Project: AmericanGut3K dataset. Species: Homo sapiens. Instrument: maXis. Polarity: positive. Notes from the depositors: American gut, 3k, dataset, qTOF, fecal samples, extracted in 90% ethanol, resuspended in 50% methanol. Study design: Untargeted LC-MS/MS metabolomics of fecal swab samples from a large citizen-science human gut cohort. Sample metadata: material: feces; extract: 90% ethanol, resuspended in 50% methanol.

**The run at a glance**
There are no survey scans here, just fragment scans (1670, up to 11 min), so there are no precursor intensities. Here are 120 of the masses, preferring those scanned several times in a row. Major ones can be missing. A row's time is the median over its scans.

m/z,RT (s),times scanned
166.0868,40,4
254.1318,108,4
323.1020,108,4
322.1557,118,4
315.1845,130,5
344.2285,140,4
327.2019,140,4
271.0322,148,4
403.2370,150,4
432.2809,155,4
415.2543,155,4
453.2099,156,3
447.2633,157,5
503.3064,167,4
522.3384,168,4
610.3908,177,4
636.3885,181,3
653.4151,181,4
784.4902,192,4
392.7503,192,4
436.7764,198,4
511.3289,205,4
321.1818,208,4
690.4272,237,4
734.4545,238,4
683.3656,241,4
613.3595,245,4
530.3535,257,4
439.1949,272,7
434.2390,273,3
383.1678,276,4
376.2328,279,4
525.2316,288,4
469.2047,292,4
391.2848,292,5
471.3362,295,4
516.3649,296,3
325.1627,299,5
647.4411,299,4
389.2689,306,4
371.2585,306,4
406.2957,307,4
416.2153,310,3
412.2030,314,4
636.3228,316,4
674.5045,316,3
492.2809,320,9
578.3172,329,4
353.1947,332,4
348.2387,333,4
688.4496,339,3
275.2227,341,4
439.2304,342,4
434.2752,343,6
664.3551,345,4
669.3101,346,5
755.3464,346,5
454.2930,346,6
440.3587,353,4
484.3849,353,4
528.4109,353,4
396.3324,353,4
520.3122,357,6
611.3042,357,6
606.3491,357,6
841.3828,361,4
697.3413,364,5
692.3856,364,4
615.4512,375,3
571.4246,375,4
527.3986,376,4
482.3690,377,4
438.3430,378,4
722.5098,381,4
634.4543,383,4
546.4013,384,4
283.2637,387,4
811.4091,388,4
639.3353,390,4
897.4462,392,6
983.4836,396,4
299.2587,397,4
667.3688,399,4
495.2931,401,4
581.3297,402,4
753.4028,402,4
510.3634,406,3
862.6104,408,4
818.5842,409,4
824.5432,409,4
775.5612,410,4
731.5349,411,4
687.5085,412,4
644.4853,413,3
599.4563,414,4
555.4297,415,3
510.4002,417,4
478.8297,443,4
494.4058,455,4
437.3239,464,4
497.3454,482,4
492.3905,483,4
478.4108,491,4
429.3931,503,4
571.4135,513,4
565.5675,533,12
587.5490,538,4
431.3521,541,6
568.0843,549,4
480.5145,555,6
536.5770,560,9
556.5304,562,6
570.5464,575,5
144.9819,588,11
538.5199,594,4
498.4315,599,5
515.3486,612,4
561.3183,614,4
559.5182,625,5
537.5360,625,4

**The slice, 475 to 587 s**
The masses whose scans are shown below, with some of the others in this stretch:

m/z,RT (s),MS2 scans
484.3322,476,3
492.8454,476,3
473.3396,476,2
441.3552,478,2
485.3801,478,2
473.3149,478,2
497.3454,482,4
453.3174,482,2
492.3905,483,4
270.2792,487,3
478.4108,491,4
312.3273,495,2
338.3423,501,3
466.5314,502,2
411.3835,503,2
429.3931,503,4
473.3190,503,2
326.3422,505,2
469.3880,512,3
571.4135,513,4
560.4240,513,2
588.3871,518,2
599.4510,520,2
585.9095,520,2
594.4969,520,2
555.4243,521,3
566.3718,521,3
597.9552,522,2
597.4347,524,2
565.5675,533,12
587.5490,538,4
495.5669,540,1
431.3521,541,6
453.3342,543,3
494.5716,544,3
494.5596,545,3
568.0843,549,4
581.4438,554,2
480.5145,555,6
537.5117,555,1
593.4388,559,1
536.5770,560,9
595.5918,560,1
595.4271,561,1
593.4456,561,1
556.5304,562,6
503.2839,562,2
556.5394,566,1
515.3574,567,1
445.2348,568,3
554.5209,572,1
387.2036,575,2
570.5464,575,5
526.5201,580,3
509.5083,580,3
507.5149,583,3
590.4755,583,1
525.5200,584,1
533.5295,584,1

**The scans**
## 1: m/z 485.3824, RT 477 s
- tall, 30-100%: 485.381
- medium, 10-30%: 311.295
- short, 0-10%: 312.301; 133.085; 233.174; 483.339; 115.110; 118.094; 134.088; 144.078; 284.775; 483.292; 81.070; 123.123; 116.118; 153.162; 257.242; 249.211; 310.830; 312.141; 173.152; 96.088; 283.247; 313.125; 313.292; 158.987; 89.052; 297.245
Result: Tentative composition C28H53O6+.
Assigned peaks: m/z 485.381 C28H53O6+ precursor; m/z 311.295 C20H39O2+; m/z 233.174 C12H25O4+; m/z 173.152 C10H21O2+; m/z 115.110 C7H15O+; m/z 81.070 C6H9+
Structure candidates for C28H52O6 [M+H]+, most likely first: C=C(C)C(=O)OCCOCCOCCOC(=O)CCCCCCCCCCCCCCCCC (7%); CC(C)CCCCCCCCOC(=O)OC1CCCCC1OC(=O)OCCCCCCC(C)C (5%); CC(C)CCCCCCCCCOC(=O)OC1CCCCC1OC(=O)OCCCCCC(C)C (5%); CC(C)CCCCCCCCCCOC(=O)OC1CCCCC1OC(=O)OCCCCC(C)C (5%); CC(C)CCCCCCCCOC(=O)OC1CCC(OC(=O)OCCCCCCC(C)C)CC1 (5%); not listed (73%)

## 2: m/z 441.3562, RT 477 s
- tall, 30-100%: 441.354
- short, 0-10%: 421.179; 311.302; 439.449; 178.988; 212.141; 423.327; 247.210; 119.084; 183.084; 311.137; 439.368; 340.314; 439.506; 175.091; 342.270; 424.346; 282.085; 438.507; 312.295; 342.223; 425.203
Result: Tentative composition C26H49O5+. This scan alone may not settle the call.

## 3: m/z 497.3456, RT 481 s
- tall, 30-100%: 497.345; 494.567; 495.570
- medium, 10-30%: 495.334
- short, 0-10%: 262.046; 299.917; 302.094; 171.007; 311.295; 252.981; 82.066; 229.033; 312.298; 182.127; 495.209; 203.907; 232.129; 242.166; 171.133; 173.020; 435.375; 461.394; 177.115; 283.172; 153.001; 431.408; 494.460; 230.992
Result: Tentative composition C28H49O7+. This scan alone may not settle the call.

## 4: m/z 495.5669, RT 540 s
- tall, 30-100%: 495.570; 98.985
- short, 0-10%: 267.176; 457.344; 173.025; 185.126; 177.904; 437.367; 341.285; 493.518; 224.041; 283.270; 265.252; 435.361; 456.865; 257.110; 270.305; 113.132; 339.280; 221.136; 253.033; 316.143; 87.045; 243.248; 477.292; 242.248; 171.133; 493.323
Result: By mass alone: 113.132 C8H17+, 87.045 C4H7O2+.

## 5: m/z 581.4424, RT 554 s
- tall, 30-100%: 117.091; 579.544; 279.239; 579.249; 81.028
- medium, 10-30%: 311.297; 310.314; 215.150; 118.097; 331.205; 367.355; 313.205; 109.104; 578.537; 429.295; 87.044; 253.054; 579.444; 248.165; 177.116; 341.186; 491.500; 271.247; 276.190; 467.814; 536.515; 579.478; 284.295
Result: Tentative composition C32H62NaO7+. This scan alone may not settle the call.

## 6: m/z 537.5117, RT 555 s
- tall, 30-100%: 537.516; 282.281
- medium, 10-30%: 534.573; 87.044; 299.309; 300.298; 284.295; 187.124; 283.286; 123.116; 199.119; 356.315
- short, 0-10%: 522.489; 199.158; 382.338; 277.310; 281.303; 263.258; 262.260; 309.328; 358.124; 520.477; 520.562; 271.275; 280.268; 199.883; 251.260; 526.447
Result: By mass alone: 123.116 C9H15+, 87.044 C4H7O2+.

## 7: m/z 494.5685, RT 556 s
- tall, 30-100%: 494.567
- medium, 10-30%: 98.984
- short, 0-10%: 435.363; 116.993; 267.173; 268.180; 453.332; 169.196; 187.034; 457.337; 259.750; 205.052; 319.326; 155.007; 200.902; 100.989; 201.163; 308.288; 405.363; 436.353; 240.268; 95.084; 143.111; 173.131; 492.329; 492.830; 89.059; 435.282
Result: Tentative composition C34H72N+. This scan alone may not settle the call.

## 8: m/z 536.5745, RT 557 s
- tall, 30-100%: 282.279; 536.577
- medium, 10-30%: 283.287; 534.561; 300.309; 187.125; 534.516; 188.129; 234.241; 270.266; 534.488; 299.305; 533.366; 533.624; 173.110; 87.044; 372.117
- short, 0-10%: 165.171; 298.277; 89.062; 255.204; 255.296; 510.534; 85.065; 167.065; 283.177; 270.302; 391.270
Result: Tentative composition C36H74NO+. This scan alone may not settle the call.

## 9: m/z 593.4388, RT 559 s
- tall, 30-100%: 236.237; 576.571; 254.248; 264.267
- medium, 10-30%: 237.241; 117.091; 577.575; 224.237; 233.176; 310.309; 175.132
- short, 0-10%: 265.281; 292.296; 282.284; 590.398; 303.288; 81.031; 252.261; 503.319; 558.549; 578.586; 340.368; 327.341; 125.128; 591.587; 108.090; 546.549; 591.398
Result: A weak lead: HexCer 24:1;O3, C30H57NO9, [M+NH4]+. This scan alone may not settle the call.
Assigned peaks: m/z 310.309 C20H40NO+; m/z 303.288 C18H39O3+; m/z 264.267 C18H34N+; m/z 254.248 C16H32NO+; m/z 236.237 C16H30N+; m/z 233.176 C12H25O4+; m/z 224.237 C15H30N+; m/z 175.132 C9H19O3+; m/z 117.091 C6H13O2+

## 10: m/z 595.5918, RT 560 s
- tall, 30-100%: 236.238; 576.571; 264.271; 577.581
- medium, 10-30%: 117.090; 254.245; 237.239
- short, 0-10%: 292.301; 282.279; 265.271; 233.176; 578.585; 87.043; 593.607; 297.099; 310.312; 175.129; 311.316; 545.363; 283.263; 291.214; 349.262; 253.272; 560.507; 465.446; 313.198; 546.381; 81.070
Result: Neutral losses: H2O to 577.581. By mass alone: 87.043 C4H7O2+.

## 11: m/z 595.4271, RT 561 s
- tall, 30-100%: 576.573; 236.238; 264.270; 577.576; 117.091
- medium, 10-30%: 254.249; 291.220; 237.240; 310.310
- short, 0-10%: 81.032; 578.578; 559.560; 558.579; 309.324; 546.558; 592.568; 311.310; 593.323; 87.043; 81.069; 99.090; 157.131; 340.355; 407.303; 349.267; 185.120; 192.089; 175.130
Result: By mass alone: 117.091 C6H13O2+, 87.043 C4H7O2+, 81.069 C6H9+.

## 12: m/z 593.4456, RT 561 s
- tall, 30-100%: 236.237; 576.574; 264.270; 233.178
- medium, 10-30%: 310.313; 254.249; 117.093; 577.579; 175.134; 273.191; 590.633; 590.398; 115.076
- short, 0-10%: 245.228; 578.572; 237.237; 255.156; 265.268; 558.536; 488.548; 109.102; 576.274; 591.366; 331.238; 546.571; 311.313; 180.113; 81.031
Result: By mass alone: 115.076 C6H11O2+, 109.102 C8H13+.

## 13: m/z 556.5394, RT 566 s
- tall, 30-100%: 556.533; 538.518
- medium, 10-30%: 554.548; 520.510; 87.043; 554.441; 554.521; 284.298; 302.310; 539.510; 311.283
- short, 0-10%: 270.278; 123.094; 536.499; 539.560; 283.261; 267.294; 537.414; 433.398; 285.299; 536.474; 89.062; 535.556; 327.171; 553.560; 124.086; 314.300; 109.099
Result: Neutral losses: NH3 to 539.510. By mass alone: 124.086 C6H10N3+, 87.043 C4H7O2+.

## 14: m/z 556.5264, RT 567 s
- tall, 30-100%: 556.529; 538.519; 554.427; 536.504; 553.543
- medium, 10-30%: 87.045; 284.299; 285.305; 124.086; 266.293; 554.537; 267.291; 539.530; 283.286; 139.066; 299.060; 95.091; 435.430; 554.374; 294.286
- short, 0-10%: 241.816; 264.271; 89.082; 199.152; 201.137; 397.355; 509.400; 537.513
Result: Composition C34H70NO4+; not identified further. This scan alone may not settle the call.

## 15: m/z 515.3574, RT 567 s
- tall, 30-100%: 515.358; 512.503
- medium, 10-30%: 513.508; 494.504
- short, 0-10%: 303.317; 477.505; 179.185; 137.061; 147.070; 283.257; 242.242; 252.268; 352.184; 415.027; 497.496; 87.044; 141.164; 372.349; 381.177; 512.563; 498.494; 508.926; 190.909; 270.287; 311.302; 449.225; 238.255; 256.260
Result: By mass alone: 141.164 C10H21+, 87.044 C4H7O2+.

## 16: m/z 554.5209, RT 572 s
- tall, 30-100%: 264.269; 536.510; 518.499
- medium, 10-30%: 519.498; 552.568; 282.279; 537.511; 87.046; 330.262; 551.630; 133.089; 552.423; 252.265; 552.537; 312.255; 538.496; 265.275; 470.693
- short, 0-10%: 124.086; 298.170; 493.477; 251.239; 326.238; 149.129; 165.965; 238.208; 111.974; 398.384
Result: Neutral losses: H2O to 536.510, 2 H2O to 518.499.

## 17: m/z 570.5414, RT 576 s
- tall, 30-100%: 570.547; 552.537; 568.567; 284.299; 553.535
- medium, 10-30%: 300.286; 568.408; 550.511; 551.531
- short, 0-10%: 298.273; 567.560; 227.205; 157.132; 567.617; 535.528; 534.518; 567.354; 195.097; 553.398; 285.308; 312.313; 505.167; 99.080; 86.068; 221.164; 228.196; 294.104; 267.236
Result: Composition C35H72NO4+; not identified further. This scan alone may not settle the call.

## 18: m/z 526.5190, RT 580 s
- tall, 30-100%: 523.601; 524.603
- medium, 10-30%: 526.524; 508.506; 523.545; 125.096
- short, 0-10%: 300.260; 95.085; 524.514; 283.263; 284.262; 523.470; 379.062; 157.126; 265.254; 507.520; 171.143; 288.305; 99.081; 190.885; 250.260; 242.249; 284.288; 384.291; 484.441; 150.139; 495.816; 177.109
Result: Tentative composition C33H68NO3+. Much of the strong signal is not assigned to this ion.

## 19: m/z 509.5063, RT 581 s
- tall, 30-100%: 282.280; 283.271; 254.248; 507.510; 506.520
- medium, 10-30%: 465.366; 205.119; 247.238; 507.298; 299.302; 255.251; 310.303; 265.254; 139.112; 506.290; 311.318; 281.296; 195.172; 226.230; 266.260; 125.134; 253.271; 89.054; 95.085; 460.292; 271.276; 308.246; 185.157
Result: By mass alone: 139.112 C9H15O+, 95.085 C7H11+.

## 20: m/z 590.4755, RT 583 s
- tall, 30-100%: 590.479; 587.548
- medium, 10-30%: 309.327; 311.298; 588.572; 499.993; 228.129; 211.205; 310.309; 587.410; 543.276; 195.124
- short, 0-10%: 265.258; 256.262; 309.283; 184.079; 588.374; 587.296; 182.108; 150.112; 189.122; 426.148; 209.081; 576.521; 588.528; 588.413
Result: Tentative composition C36H64NO5+. This scan alone may not settle the call.

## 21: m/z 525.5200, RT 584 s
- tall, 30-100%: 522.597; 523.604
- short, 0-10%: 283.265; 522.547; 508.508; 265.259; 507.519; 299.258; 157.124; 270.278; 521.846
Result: Tentative composition C34H69O3+. This scan alone may not settle the call. Much of the strong signal is not assigned to this ion.

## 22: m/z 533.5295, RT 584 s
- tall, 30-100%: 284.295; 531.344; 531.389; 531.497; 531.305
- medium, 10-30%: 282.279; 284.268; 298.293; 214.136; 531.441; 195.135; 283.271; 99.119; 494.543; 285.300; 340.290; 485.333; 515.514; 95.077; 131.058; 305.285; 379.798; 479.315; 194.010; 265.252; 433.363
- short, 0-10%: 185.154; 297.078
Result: Tentative composition C36H69O2+. This scan alone may not settle the call. Much of the strong signal is not assigned to this ion.

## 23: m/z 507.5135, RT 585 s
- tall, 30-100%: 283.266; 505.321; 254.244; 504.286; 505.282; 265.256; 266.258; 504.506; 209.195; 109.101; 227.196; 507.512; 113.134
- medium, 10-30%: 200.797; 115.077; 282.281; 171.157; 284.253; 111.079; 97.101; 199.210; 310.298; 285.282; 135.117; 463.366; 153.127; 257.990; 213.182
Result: By mass alone: 135.117 C10H15+, 109.101 C8H13+, 97.101 C7H13+.

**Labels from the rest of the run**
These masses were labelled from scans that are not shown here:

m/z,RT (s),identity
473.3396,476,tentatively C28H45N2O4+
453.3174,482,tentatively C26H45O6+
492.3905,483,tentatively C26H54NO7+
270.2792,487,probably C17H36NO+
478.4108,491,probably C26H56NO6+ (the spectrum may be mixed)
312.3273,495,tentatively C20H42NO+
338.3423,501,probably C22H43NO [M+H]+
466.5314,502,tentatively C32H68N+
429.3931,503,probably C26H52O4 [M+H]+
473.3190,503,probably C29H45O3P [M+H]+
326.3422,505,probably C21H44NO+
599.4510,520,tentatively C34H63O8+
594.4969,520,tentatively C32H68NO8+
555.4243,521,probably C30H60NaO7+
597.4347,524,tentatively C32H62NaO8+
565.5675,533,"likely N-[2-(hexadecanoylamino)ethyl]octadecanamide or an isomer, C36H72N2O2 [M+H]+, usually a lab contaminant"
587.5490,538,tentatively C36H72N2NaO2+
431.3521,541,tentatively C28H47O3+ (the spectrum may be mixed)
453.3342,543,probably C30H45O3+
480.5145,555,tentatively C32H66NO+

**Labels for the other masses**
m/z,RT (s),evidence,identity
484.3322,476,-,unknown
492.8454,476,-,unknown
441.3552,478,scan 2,tentatively C26H49O5+
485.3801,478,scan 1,tentatively C28H53O6+
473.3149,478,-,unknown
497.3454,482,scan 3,tentatively C28H49O7+
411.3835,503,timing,probably [M+H-H2O]+ of the molecule that gives 429.3931 (C26H52O4)
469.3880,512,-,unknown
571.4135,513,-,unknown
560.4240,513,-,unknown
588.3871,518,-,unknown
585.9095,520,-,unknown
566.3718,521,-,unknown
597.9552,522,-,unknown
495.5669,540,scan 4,unknown
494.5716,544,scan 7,tentatively C34H72N+
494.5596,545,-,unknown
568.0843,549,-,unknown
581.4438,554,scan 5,tentatively C32H62NaO7+
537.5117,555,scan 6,unknown
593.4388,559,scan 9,"tentatively HexCer 24:1;O3, C30H57NO9 [M+NH4]+"
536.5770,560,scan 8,tentatively C36H74NO+
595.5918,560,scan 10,unknown
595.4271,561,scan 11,unknown
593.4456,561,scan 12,unknown
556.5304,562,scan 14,probably C34H70NO4+
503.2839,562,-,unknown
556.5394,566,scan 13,unknown
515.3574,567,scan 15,unknown
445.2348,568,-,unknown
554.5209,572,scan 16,unknown
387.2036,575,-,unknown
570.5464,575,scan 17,probably C35H72NO4+
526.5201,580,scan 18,tentatively C33H68NO3+ (the spectrum may be mixed)
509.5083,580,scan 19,unknown
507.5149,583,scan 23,unknown
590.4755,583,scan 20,tentatively C36H64NO5+
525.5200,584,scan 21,tentatively C34H69O3+ (the spectrum may be mixed)
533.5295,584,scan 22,tentatively C36H69O2+ (the spectrum may be mixed)

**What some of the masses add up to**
- At 503 s, 2 masses probably come from one molecule, C26H52O4: 429.3931 [M+H]+ and 411.3835 [M+H-H2O]+.